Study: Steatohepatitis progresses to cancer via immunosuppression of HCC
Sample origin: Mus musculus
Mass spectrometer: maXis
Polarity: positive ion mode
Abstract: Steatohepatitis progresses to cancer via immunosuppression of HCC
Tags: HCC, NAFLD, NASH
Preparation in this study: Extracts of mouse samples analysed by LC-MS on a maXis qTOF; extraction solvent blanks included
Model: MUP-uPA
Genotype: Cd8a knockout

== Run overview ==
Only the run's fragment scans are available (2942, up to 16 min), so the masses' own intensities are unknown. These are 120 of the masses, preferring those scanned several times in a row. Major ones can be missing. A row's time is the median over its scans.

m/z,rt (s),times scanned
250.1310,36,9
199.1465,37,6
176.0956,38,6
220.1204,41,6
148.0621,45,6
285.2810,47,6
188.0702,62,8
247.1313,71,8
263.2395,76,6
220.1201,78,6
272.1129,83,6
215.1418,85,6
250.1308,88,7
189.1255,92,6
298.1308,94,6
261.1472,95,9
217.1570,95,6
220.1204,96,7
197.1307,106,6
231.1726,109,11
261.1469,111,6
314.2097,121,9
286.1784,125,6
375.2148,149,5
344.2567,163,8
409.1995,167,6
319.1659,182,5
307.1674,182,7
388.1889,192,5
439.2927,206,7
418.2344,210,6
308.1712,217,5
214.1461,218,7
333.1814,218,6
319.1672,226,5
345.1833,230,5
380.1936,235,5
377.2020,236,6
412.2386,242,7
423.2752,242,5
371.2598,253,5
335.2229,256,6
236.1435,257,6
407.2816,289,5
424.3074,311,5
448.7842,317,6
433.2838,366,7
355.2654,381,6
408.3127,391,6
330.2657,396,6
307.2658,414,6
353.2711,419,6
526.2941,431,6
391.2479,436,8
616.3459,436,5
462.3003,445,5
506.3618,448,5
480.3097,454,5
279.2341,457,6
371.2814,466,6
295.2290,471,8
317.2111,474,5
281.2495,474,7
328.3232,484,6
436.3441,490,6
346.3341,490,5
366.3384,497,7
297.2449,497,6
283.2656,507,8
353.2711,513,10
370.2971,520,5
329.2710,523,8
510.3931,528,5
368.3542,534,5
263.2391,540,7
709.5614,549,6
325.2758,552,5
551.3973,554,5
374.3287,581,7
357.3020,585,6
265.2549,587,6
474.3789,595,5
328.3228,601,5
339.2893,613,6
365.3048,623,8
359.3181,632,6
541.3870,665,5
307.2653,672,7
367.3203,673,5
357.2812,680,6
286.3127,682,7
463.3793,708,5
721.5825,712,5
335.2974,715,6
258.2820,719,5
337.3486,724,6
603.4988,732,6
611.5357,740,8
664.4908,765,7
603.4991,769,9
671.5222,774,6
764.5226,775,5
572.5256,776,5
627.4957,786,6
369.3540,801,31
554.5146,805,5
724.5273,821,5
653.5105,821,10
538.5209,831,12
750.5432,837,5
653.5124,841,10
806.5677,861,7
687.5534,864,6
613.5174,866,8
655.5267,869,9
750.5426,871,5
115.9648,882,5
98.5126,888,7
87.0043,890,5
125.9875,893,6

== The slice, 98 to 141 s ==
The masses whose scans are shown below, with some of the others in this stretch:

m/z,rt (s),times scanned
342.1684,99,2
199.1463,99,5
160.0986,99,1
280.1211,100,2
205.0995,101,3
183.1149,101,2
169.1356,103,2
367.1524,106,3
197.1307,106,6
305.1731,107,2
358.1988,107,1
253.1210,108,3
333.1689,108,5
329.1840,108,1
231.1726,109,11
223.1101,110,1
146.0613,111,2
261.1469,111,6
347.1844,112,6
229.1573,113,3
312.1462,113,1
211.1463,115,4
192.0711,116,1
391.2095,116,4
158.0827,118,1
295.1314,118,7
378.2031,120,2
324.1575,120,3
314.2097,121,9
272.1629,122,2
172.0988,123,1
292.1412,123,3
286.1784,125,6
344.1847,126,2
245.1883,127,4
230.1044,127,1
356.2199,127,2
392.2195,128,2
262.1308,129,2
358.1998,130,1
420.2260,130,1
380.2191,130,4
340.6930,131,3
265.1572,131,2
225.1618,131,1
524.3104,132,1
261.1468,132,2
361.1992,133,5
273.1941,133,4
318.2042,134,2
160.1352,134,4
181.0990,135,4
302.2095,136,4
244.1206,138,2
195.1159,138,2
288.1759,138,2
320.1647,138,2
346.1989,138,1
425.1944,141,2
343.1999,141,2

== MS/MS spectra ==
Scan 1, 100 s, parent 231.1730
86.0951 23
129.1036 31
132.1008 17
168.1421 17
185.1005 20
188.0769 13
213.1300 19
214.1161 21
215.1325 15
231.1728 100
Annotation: The ion is C11H23N2O3+. A better scan would help confirm this.

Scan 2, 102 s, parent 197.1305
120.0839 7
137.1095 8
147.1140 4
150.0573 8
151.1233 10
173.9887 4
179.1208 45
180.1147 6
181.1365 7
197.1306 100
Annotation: C10H17N2O2+; most likely C10H16N2O2 as [M+H]+. No structure assigned. A better scan would help confirm this.
Annotated peaks:
- 137.1095 C8H13N2+ loss of C2H4O2
- 147.1140 C6H15N2O2+ loss of C4H2
- 151.1233 C9H15N2+ loss of CH2O2
- 179.1208 C10H15N2O+ loss of H2O
- 197.1306 precursor

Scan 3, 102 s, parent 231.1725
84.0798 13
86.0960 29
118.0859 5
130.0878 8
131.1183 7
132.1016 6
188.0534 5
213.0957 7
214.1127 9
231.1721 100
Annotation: Tentative composition C11H23N2O3+.

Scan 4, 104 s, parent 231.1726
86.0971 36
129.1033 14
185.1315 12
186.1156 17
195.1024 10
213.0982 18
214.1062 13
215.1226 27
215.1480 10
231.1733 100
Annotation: C11H23N2O3+; most likely C11H22N2O3 as [M+H]+. No structure assigned. A better scan would help confirm this.
Annotated peaks:
- 86.0971 C5H12N+
- 129.1033 C6H13N2O+
- 185.1315 C9H17N2O2+ loss of C2H6O
- 186.1156 C9H16NO3+ loss of C2H7N
- 231.1733 precursor
Ranked candidates for C11H22N2O3 [M+H]+:
- CCCCNCC(=O)NC(C(=O)O)C(C)C 0.19
- Leucylvaline, CC(C)CC(N)C(=O)NC(C(=O)O)C(C)C 0.08
- H-Ile-Val-OH, CCC(C)C(N)C(=O)NC(C(=O)O)C(C)C 0.03
- none of these 0.70

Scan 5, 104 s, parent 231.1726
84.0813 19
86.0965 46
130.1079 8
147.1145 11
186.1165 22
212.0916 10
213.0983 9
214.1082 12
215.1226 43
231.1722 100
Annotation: Tentative composition C11H23N2O3+. A better scan would help confirm this.

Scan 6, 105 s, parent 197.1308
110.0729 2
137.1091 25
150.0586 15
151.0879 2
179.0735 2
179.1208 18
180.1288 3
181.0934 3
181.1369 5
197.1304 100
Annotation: C10H17N2O2+; most likely C10H16N2O2 as [M+H]+. No structure assigned. A better scan would help confirm this.
Annotated peaks:
- 137.1091 C8H13N2+ loss of C2H4O2
- 151.0879 C8H11N2O+ loss of C2H6O
- 179.1208 C10H15N2O+ loss of H2O
- 197.1304 precursor

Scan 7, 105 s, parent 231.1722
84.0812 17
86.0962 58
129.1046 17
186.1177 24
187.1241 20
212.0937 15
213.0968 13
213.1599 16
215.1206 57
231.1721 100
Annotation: The ion is C11H23N2O3+. A better scan would help confirm this.

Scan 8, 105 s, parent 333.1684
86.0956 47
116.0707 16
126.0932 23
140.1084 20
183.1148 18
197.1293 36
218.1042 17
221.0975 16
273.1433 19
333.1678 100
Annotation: Low-mass fragments fit 116.0707 C5H10NO2+, 86.0956 C5H12N+. Often a marker: 86.0956 (leucine or isoleucine immonium); isomers are possible. Ranked ion formulas (unconfirmed): C14H25N2O7+, score 0.39.

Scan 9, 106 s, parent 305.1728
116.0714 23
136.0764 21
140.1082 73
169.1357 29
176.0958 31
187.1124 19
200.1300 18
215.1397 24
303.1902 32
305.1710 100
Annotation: Low-mass fragments fit 116.0714 C5H10NO2+.

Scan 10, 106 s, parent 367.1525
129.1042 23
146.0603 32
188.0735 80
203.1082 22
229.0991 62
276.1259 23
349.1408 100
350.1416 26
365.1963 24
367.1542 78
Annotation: Tentative composition C17H23N2O7+. A better scan would help confirm this.
Annotated peaks:
- 129.1042 C6H13N2O+
- 146.0603 C9H8NO+
- 188.0735 C11H10NO2+
- 203.1082 C13H15O2+
- 229.0991 C13H13N2O2+
- 276.1259 C15H18NO4+ loss of C2H5NO3
- 349.1408 C17H21N2O6+ loss of H2O
- 367.1542 precursor
Ranked candidates for C17H22N2O7 [M+H]+:
- 1-beta-D-Glucopyranosyl-L-tryptophan, NC(Cc1cn(C2OC(CO)C(O)C(O)C2O)c2ccccc12)C(=O)O 0.30
- none of these 0.70

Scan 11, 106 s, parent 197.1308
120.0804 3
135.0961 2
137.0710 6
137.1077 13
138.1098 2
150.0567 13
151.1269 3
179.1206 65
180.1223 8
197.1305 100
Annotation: C10H17N2O2+; most likely C10H16N2O2 as [M+H]+. No structure assigned. A better scan would help confirm this.
Annotated peaks:
- 120.0804 C8H10N+ loss of C2H7NO2
- 137.0710 C7H9N2O+ loss of C3H8O
- 137.1077 C8H13N2+ loss of C2H4O2
- 179.1206 C10H15N2O+ loss of H2O
- 197.1305 precursor

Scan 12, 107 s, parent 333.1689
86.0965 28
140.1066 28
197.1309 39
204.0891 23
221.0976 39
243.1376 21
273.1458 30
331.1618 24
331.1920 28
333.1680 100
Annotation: Mass differences fit C2H4O2 to 273.1458. Low-mass fragments fit 86.0965 C5H12N+. Often a marker: 86.0965 (leucine or isoleucine immonium); isomers are possible. Ranked ion formulas (unconfirmed): C14H25N2O7+, score 0.11.

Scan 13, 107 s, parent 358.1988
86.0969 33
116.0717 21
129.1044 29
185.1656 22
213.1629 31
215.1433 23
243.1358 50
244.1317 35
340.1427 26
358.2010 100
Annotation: C16H28N3O6+; most likely C16H27N3O6 as [M+H]+. No structure assigned. Class: Carboxylic acids and derivatives. A better scan would help confirm this.
Annotated peaks:
- 86.0969 C5H12N+
- 116.0717 C5H10NO2+
- 129.1044 C6H13N2O+
- 185.1656 C10H21N2O+
- 213.1629 C11H21N2O2+
- 215.1433 C15H19O+
- 243.1358 C11H19N2O4+
- 358.2010 precursor
Ranked candidates for C16H27N3O6 [M+H]+:
- NCCCCCC(=O)NC(CCC(=O)O)C(=O)N1CCCC1C(=O)O (in silico) 0.15
- none of these 0.85

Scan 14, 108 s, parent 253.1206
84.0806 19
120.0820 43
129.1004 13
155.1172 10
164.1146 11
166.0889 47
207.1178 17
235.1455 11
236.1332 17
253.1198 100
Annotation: Tentatively Ser-phe, NC(CO)C(=O)NC(Cc1ccccc1)C(=O)O or a related isomer (C12H16N2O4, [M+H]+).
Annotated peaks:
- 84.0806 C5H10N+
- 120.0820 C8H10N+
- 155.1172 C8H15N2O+ loss of C4H2O3
- 166.0889 C9H12NO2+ loss of C3H5NO2
- 253.1198 precursor
Ranked candidates for C12H16N2O4 [M+H]+:
- Ser-phe, NC(CO)C(=O)NC(Cc1ccccc1)C(=O)O 0.19
- none of these 0.81

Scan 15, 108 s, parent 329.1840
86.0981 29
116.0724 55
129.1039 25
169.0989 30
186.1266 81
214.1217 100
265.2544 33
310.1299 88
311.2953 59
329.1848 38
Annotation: C14H25N4O5+; most likely C14H24N4O5 as [M+H]+. No structure assigned. A better scan would help confirm this.
Annotated peaks:
- 86.0981 C5H12N+
- 116.0724 C5H10NO2+
- 129.1039 C6H13N2O+
- 169.0989 C8H13N2O2+
- 329.1848 precursor
Ranked candidates for C14H24N4O5 [M+H]+:
- Asn-Val-Pro, CC(C)C(NC(=O)C(N)CC(N)=O)C(=O)N1CCCC1C(=O)O 0.14
- none of these 0.86

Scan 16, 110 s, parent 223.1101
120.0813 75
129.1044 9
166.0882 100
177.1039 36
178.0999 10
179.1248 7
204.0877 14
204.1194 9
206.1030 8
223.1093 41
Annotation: Tentatively Glycyl-phenylalanine, NCC(=O)NC(Cc1ccccc1)C(=O)O or a related isomer (C11H14N2O3, [M+H]+). Class: Carboxylic acids and derivatives.
Annotated peaks:
- 120.0813 C8H10N+
- 166.0882 C9H12NO2+ loss of C2H3NO
- 177.1039 C10H13N2O+ loss of CH2O2
- 223.1093 precursor

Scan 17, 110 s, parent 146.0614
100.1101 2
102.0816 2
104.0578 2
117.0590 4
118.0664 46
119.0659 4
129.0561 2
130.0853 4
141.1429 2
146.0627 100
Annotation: The ion is C9H8NO+. A better scan would help confirm this.
Annotated peaks:
- 118.0664 C8H8N+ loss of CO
- 146.0627 precursor

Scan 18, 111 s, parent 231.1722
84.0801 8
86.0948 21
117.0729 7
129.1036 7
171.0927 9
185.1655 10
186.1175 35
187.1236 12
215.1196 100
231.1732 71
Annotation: Tentative composition C11H23N2O3+. A better scan would help confirm this. Some main peaks are unassigned, so the spectrum may be mixed.

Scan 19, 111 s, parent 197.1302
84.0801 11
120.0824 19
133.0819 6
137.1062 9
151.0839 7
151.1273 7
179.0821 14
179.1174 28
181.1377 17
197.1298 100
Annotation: Tentative composition C10H17N2O2+. May be an in-source fragment.

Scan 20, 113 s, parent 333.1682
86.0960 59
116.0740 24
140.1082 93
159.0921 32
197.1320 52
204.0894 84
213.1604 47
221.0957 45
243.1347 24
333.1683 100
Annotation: Low-mass fragments fit 86.0960 C5H12N+. Often a marker: 86.0960 (leucine or isoleucine immonium); isomers are possible.

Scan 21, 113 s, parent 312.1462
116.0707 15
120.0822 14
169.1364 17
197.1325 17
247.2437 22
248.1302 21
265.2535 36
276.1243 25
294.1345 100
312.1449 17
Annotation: Tentative composition C15H22NO6+.
Annotated peaks:
- 116.0707 C5H10NO2+
- 120.0822 C8H10N+
- 248.1302 C14H18NO3+ loss of CH2O2 + H2O
- 276.1243 C15H18NO4+ loss of 2 H2O
- 294.1345 C15H20NO5+ loss of H2O
- 312.1449 precursor

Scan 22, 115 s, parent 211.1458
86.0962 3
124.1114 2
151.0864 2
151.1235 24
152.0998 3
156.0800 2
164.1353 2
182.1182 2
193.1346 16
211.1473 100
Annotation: C11H19N2O2+; most likely C11H18N2O2 as [M+H]+. No structure assigned.
Annotated peaks:
- 86.0962 C5H12N+
- 124.1114 C8H14N+ loss of C3H5NO2
- 151.0864 C8H11N2O+ loss of C3H8O
- 151.1235 C9H15N2+ loss of C2H4O2
- 182.1182 C10H16NO2+ loss of CH3N
- 193.1346 C11H17N2O+ loss of H2O
- 211.1473 precursor

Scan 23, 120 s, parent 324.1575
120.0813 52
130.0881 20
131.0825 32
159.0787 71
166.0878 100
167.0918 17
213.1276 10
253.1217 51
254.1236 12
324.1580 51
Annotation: Likely Ala-Ser-Phe, CC(N)C(=O)NC(CO)C(=O)NC(Cc1ccccc1)C(=O)O or a close isomer (C15H21N3O5, [M+H]+).
Annotated peaks:
- 120.0813 C8H10N+
- 130.0881 C6H12NO2+
- 131.0825 C5H11N2O2+
- 159.0787 C6H11N2O3+
- 166.0878 C9H12NO2+
- 253.1217 C12H17N2O4+ loss of C3H5NO
- 324.1580 precursor

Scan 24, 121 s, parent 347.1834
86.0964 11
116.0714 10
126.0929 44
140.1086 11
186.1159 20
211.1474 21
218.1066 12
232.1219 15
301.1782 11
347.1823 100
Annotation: Tentative composition C16H23N6O3+.
Annotated peaks:
- 86.0964 C5H12N+
- 116.0714 C5H10NO2+
- 126.0929 C7H12NO+
- 140.1086 C8H14NO+
- 211.1474 C11H19N2O2+
- 232.1219 C11H14N5O+
- 301.1782 C15H21N6O+ loss of CH2O2
- 347.1823 precursor

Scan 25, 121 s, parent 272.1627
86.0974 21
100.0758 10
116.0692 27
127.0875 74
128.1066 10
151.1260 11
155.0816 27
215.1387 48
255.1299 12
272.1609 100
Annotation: Tentative composition C12H22N3O4+.
Annotated peaks:
- 86.0974 C5H12N+
- 100.0758 C5H10NO+
- 127.0875 C6H11N2O+
- 128.1066 C7H14NO+
- 155.0816 C7H11N2O2+
- 215.1387 C10H19N2O3+ loss of C2H3NO
- 272.1609 precursor
Ranked candidates for C12H21N3O4 [M+H]+:
- Pro-Gly-Val, CC(C)C(NC(=O)CNC(=O)C1CCCN1)C(=O)O 0.14
- none of these 0.86

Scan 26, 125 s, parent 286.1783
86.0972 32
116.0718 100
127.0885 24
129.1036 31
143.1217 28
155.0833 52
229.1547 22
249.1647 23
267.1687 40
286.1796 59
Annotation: Tentative composition C13H24N3O4+.
Annotated peaks:
- 86.0972 C5H12N+
- 116.0718 C5H10NO2+
- 127.0885 C6H11N2O+
- 129.1036 C6H13N2O+
- 155.0833 C7H11N2O2+
- 229.1547 C11H21N2O3+ loss of C2H3NO
- 286.1796 precursor
Ranked candidates for C13H23N3O4 [M+H]+:
- CC(C)CC(N)C(=O)NCC(=O)N1CCCC1C(=O)O 0.31
- Gly-Leu-Pro, CC(C)CC(NC(=O)CN)C(=O)N1CCCC1C(=O)O 0.07
- Ile-Gly-Pro, CCC(C)C(N)C(=O)NCC(=O)N1CCCC1C(=O)O 0.05
- Gly-Ile-Pro, CCC(C)C(NC(=O)CN)C(=O)N1CCCC1C(=O)O 0.04
- none of these 0.53

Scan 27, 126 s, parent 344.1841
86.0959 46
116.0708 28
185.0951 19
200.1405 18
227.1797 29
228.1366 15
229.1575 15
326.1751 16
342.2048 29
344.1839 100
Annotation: Mass differences fit H2O to 326.1751. Low-mass fragments fit 116.0708 C5H10NO2+, 86.0959 C5H12N+. Often a marker: 86.0959 (leucine or isoleucine immonium); isomers are possible.

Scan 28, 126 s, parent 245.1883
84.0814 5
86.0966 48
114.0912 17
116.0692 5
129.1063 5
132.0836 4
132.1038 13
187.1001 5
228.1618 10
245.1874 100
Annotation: C12H25N2O3+; most likely C12H24N2O3 as [M+H]+. No structure assigned.
Annotated peaks:
- 84.0814 C5H10N+
- 86.0966 C5H12N+
- 114.0912 C6H12NO+
- 132.1038 C6H14NO2+
- 228.1618 C12H22NO3+ loss of NH3
- 245.1874 precursor

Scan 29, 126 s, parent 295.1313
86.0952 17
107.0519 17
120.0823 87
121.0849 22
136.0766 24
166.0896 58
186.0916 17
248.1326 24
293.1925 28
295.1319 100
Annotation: [M+H]+ of C14H18N2O5; best candidate, uncertain: Glutamylphenylalanine, NC(CCC(=O)NC(Cc1ccccc1)C(=O)O)C(=O)O.

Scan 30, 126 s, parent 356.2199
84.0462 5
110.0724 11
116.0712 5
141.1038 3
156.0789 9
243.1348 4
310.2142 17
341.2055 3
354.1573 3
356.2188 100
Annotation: Tentative composition C17H30N3O5+. A better scan would help confirm this.
Annotated peaks:
- 84.0462 C4H6NO+
- 110.0724 C5H8N3+
- 116.0712 C5H10NO2+
- 141.1038 C7H13N2O+
- 243.1348 C11H19N2O4+
- 310.2142 C16H28N3O3+ loss of CH2O2
- 356.2188 precursor

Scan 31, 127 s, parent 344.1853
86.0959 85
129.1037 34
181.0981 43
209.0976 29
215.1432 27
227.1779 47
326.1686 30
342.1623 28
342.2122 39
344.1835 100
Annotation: Tentative composition C15H26N3O6+. A better scan would help confirm this.
Annotated peaks:
- 86.0959 C5H12N+
- 129.1037 C6H13N2O+
- 181.0981 C9H13N2O2+
- 227.1779 C12H23N2O2+
- 344.1835 precursor

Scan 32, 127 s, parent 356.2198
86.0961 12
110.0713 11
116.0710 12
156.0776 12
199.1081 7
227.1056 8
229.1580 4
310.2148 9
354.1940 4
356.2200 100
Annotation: Tentative composition C17H30N3O5+. A better scan would help confirm this.
Annotated peaks:
- 86.0961 C5H12N+
- 110.0713 C5H8N3+
- 116.0710 C5H10NO2+
- 156.0776 C6H10N3O2+
- 199.1081 C9H15N2O3+
- 310.2148 C16H28N3O3+ loss of CH2O2
- 356.2200 precursor

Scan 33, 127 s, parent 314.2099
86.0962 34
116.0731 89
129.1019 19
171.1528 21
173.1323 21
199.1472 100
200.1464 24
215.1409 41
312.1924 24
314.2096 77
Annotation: Tentative composition C15H28N3O4+. A better scan would help confirm this.
Annotated peaks:
- 86.0962 C5H12N+
- 116.0731 C5H10NO2+
- 129.1019 C6H13N2O+
- 173.1323 C13H17+
- 199.1472 C10H19N2O2+
- 200.1464 C14H18N+
- 215.1409 C10H19N2O3+ loss of C5H9NO
- 314.2096 precursor

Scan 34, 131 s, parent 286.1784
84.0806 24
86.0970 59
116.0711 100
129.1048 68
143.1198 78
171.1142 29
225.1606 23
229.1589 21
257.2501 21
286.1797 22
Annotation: Tentative composition C13H24N3O4+.
Annotated peaks:
- 84.0806 C5H10N+
- 86.0970 C5H12N+
- 116.0711 C5H10NO2+
- 129.1048 C6H13N2O+
- 143.1198 C7H15N2O+
- 171.1142 C8H15N2O2+
- 225.1606 C12H21N2O2+ loss of CH3NO2
- 286.1797 precursor
Ranked candidates for C13H23N3O4 [M+H]+:
- Gly-Leu-Pro, CC(C)CC(NC(=O)CN)C(=O)N1CCCC1C(=O)O 0.19
- CC(C)CC(N)C(=O)NCC(=O)N1CCCC1C(=O)O 0.14
- Gly-Ile-Pro, CCC(C)C(NC(=O)CN)C(=O)N1CCCC1C(=O)O 0.09
- Ile-Gly-Pro, CCC(C)C(N)C(=O)NCC(=O)N1CCCC1C(=O)O 0.08
- Ala-Val-Pro, CC(N)C(=O)NC(C(=O)N1CCCC1C(=O)O)C(C)C 0.05
- none of these 0.45

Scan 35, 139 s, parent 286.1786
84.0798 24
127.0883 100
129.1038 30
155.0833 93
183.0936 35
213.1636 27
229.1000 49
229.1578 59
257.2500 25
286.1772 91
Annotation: C13H24N3O4+; most likely C13H23N3O4 as [M+H]+. No structure assigned. A better scan would help confirm this.
Annotated peaks:
- 84.0798 C5H10N+
- 127.0883 C6H11N2O+
- 129.1038 C6H13N2O+
- 155.0833 C7H11N2O2+
- 183.0936 C12H11N2+
- 229.1578 C11H21N2O3+ loss of C2H3NO
- 286.1772 precursor
Ranked candidates for C13H23N3O4 [M+H]+:
- CC(C)CC(N)C(=O)NCC(=O)N1CCCC1C(=O)O 0.13
- Gly-Leu-Pro, CC(C)CC(NC(=O)CN)C(=O)N1CCCC1C(=O)O 0.10
- Ile-Gly-Pro, CCC(C)C(N)C(=O)NCC(=O)N1CCCC1C(=O)O 0.06
- Gly-Ile-Pro, CCC(C)C(NC(=O)CN)C(=O)N1CCCC1C(=O)O 0.05
- Ala-Val-Pro, CC(N)C(=O)NC(C(=O)N1CCCC1C(=O)O)C(C)C 0.05
- none of these 0.61

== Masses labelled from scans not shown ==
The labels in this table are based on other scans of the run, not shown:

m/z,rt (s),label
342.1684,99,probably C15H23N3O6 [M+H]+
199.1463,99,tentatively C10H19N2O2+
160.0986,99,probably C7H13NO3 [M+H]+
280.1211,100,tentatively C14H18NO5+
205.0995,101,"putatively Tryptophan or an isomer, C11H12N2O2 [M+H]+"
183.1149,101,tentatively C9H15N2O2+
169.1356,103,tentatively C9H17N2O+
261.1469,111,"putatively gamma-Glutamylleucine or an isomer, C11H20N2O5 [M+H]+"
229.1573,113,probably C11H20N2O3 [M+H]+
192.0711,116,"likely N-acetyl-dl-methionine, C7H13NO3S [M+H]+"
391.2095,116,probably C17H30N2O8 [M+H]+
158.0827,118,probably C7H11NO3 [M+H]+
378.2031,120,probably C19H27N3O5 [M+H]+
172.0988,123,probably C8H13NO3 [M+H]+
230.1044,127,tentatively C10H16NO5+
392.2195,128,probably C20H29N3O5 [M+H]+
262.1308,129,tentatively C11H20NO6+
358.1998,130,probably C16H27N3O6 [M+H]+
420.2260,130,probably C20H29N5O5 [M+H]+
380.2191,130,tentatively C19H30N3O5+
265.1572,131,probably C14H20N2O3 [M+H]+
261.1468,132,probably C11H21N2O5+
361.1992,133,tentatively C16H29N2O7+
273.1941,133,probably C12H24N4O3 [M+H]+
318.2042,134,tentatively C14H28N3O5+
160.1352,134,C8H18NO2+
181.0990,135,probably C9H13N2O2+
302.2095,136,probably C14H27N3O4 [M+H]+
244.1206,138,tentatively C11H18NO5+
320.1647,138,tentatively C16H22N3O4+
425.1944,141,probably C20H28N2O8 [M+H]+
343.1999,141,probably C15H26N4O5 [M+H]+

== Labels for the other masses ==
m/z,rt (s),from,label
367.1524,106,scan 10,tentatively C17H23N2O7+
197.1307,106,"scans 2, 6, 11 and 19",probably C10H16N2O2 [M+H]+
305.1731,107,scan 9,unknown
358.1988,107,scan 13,probably C16H27N3O6 [M+H]+
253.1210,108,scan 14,"tentatively Ser-phe or an isomer, C12H16N2O4 [M+H]+"
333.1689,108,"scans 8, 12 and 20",unknown
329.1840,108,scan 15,probably C14H24N4O5 [M+H]+
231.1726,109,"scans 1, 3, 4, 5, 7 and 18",probably C11H22N2O3 [M+H]+
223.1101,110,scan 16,"tentatively Glycyl-phenylalanine or an isomer, C11H14N2O3 [M+H]+"
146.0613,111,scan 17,probably C9H8NO+
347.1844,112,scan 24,tentatively C16H23N6O3+
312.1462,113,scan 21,tentatively C15H22NO6+
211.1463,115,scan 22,probably C11H18N2O2 [M+H]+
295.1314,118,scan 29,"tentatively Glutamylphenylalanine, C14H18N2O5 [M+H]+"
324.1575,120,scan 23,"likely Ala-Ser-Phe or an isomer, C15H21N3O5 [M+H]+"
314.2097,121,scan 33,tentatively C15H28N3O4+
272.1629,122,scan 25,tentatively C12H22N3O4+
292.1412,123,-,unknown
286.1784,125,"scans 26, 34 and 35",probably C13H23N3O4 [M+H]+
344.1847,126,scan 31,tentatively C15H26N3O6+
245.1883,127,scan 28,probably C12H24N2O3 [M+H]+
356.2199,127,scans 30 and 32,tentatively C17H30N3O5+
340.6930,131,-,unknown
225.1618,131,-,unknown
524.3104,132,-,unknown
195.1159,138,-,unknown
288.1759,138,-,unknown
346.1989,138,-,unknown